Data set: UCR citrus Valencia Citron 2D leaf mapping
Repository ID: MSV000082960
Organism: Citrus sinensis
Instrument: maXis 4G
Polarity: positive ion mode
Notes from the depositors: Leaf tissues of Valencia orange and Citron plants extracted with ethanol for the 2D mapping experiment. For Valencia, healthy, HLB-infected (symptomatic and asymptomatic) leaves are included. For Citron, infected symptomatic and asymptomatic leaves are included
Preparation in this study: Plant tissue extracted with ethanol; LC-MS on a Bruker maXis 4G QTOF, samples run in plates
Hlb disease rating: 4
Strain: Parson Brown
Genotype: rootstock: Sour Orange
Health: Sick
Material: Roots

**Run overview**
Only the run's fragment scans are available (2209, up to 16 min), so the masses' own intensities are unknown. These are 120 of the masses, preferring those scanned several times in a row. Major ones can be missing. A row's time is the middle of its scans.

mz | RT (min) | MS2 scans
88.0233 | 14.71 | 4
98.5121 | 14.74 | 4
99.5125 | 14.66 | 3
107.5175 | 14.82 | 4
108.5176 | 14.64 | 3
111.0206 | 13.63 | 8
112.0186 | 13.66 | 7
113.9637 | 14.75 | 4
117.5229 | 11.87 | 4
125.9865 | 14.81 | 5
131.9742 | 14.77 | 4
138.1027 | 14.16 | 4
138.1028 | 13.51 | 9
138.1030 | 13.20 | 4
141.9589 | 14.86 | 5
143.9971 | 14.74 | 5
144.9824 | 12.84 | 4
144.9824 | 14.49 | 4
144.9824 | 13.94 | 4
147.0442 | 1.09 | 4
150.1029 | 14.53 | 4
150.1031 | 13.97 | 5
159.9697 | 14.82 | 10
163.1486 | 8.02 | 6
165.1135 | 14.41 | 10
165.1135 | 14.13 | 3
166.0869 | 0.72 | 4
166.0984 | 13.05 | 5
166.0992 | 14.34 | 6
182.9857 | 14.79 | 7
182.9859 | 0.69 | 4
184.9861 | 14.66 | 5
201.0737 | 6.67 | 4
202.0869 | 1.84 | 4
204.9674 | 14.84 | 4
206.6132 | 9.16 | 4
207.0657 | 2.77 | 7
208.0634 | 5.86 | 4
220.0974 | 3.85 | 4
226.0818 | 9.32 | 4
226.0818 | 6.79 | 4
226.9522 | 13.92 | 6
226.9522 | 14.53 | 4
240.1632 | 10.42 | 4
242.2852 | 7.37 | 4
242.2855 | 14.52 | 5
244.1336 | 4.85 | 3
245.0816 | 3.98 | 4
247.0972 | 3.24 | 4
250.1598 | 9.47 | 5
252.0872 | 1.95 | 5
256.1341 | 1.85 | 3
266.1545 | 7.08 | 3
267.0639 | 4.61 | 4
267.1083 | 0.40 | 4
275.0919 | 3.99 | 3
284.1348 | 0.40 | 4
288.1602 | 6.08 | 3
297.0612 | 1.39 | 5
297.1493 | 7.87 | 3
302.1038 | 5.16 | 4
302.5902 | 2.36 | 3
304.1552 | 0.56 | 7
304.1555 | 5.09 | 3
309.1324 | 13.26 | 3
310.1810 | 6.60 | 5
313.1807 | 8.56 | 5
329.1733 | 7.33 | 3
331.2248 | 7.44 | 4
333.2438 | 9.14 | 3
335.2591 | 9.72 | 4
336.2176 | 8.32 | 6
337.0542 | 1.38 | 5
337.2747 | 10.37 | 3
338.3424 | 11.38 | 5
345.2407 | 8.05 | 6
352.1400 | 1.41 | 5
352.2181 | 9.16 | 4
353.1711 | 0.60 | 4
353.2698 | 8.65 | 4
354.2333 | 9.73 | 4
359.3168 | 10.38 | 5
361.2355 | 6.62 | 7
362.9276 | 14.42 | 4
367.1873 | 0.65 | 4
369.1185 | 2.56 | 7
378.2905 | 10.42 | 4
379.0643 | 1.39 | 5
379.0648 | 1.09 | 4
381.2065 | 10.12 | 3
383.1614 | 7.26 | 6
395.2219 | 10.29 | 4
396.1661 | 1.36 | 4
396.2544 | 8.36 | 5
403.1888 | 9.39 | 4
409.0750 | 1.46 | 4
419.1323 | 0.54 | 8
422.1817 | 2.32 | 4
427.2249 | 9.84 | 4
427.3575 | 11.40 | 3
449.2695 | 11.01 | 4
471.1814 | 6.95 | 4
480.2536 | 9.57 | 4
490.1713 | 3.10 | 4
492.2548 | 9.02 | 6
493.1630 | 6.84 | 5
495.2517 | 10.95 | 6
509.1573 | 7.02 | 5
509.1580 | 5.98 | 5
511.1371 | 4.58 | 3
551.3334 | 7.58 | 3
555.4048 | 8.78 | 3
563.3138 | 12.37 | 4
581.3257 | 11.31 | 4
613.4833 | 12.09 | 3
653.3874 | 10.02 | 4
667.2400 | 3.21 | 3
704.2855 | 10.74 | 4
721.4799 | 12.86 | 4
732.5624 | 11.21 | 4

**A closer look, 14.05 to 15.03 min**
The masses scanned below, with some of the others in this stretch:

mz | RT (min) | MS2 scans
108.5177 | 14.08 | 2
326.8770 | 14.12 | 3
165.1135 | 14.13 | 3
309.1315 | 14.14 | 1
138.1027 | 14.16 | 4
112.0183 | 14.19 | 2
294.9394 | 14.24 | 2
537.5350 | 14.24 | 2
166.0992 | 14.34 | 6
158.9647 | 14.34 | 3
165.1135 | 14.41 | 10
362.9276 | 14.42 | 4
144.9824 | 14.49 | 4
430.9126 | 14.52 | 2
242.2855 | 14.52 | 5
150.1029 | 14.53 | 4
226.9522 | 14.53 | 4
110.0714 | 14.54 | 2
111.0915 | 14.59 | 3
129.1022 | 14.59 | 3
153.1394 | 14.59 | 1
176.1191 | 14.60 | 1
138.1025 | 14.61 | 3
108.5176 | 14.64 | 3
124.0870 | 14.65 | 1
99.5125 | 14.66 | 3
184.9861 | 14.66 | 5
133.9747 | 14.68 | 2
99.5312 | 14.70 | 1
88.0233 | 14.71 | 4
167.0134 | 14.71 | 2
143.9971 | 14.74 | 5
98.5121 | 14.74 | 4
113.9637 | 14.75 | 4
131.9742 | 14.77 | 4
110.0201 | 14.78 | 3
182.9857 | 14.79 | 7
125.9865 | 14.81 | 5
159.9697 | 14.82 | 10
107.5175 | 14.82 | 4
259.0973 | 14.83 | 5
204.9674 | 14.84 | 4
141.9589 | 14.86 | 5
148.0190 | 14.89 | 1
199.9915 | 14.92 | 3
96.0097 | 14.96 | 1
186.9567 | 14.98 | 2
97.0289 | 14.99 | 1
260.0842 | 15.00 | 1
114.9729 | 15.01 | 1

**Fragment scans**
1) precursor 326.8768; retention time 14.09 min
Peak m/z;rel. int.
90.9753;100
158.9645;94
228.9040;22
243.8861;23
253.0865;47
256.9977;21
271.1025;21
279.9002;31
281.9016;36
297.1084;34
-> Reads as inorganic or metal-containing ion. This scan alone may not settle the call. Estimated probability 0.52.

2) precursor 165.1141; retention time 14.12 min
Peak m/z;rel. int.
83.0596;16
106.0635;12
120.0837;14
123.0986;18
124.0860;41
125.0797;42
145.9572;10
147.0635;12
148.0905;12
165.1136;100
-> Ion formula probably C8H13N4+.

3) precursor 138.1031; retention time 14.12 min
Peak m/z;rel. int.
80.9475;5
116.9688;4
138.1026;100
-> Ion formula C7H12N3+; adduct and structure open. This scan alone may not settle the call.

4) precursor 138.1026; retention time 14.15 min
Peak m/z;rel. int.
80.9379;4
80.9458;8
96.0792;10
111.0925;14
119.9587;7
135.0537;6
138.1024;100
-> Ion formula probably C7H12N3+. This scan alone may not settle the call.

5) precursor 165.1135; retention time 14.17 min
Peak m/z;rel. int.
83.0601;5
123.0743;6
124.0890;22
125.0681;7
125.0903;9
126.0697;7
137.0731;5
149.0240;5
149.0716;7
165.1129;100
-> Ion formula probably C8H13N4+. This scan alone may not settle the call.

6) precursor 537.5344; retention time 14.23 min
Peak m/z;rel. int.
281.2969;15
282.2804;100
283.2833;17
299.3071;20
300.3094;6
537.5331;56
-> Tentatively N-[2-(hexadecanoylamino)ethyl]hexadecanamide, CCCCCCCCCCCCCCCC(=O)NCCNC(=O)CCCCCCCCCCCCCCC or a related isomer (C34H68N2O2, [M+H]+). Estimated probability 0.68. Class: Fatty Acyls.
Fragment ions:
- 537.5331: C34H69N2O2+ (precursor)
- 299.3071: C18H39N2O+
- 282.2804: C18H36NO+

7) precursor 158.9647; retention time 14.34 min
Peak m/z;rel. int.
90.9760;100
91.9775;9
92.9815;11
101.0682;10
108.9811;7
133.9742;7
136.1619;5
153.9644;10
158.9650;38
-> Reads as salt cluster ion. Estimated probability 0.65.

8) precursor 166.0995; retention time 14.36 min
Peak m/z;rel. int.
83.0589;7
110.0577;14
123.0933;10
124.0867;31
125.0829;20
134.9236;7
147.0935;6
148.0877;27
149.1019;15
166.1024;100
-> Precursor loses H2O to 148.0877, HNCO to 123.0933.

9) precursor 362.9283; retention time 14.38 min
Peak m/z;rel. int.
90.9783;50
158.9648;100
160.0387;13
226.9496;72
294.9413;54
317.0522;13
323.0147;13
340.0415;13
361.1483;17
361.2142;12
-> Reads as salt cluster ion. This scan alone may not settle the call. Estimated probability 0.78.

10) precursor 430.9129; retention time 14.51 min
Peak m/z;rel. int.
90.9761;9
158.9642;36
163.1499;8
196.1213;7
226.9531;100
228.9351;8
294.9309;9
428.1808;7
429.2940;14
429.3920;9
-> Reads as salt cluster ion. This scan alone may not settle the call. Estimated probability 0.78.

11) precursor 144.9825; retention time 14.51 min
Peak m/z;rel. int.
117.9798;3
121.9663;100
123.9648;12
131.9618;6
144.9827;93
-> Reads as inorganic or metal-containing ion. Estimated probability 0.80.

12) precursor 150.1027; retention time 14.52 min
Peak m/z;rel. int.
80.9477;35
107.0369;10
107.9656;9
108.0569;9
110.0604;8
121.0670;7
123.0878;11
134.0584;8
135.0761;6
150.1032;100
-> Ion formula probably C8H12N3+. This scan alone may not settle the call.

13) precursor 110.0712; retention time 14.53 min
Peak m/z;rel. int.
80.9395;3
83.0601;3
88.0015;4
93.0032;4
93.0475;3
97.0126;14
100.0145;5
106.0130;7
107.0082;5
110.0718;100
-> Ion formula probably C5H8N3+. This scan alone may not settle the call.

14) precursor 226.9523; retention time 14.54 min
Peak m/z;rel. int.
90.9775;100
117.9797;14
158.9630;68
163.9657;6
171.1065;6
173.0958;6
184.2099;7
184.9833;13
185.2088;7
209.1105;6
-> Reads as salt cluster ion. Estimated probability 0.80.

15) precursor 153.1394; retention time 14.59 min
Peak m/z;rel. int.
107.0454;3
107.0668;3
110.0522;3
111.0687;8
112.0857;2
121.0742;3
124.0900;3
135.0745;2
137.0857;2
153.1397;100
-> Ion formula probably C9H17N2+. This scan alone may not settle the call.

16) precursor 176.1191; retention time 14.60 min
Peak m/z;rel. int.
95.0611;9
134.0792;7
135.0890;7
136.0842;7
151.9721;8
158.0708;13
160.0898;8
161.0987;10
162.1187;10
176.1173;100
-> Ion formula probably C10H14N3+. This scan alone may not settle the call.

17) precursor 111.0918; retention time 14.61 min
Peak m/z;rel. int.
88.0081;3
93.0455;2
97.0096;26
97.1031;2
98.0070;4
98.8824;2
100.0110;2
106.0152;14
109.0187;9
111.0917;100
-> Ion formula probably C6H11N2+. This scan alone may not settle the call.

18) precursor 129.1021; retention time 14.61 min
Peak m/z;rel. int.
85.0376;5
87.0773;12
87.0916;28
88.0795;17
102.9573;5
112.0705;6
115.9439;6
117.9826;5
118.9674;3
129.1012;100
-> Ion formula probably C6H13N2O+. This scan alone may not settle the call.

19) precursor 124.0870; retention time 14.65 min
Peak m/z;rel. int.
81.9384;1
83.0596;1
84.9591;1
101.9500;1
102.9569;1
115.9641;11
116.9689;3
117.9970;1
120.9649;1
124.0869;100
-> Ion formula probably C6H10N3+. This scan alone may not settle the call.

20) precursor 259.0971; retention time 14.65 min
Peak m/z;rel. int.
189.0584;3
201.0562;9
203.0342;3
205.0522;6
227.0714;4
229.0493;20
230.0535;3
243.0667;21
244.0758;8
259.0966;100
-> Ion C15H15O4+, likely [M+H]+ of C15H14O4; structure open.

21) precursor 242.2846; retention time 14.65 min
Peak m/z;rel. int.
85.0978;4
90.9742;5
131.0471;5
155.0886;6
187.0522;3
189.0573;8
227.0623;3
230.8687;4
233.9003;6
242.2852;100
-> Ion formula probably C16H36N+.

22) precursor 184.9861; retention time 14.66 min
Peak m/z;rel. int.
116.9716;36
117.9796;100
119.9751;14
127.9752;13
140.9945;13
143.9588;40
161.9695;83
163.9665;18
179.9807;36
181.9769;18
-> Reads as inorganic or metal-containing ion. Estimated probability 0.80.

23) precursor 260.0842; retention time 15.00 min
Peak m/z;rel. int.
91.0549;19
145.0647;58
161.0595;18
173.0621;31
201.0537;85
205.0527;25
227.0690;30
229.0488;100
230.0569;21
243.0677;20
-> By mass alone: 91.0549 C7H7+. Often a marker: 91.0549 (benzyl or tropylium); isomers are possible.

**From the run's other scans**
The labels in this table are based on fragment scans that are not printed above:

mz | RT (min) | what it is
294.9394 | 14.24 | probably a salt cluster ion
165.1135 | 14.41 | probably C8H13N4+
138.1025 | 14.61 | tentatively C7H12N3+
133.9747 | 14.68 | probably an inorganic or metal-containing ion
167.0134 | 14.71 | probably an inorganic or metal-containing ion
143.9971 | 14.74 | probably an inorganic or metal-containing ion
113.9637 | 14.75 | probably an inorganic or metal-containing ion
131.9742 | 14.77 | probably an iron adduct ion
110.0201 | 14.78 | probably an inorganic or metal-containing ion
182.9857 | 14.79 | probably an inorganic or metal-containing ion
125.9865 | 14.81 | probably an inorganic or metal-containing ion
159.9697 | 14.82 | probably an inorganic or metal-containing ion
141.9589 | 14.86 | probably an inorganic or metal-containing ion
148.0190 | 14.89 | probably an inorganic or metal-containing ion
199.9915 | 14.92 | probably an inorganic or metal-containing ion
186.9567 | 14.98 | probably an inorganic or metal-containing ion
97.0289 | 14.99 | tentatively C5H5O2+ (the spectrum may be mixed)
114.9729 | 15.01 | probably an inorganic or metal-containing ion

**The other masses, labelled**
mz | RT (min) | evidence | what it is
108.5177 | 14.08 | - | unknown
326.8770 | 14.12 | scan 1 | probably an inorganic or metal-containing ion
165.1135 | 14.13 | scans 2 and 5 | tentatively C8H13N4+
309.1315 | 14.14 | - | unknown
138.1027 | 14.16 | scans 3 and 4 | probably C7H12N3+
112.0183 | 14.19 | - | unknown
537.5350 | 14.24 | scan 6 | tentatively N-[2-(hexadecanoylamino)ethyl]hexadecanamide or an isomer, C34H68N2O2 [M+H]+, usually a lab contaminant
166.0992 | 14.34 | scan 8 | unknown
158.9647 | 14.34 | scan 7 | probably a salt cluster ion
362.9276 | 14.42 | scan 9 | probably a salt cluster ion
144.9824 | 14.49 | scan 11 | probably an inorganic or metal-containing ion
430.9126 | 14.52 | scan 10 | probably a salt cluster ion
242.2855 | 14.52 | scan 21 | tentatively C16H36N+
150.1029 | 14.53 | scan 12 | tentatively C8H12N3+
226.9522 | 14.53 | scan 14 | probably a salt cluster ion
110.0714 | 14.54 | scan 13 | tentatively C5H8N3+
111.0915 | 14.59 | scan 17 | tentatively C6H11N2+
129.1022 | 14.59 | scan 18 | tentatively C6H13N2O+
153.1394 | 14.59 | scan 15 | tentatively C9H17N2+
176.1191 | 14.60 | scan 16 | tentatively C10H14N3+
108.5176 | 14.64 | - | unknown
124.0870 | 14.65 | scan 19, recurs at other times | tentatively C6H10N3+ (perhaps background, or a peak's tail)
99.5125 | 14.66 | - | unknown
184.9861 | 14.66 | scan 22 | probably an inorganic or metal-containing ion
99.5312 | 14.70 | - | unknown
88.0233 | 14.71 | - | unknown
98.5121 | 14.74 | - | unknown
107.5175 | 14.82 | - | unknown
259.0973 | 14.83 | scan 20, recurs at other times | probably C15H14O4 [M+H]+ (perhaps background, or a peak's tail)
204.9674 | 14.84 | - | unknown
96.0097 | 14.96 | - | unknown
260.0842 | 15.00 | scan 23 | unknown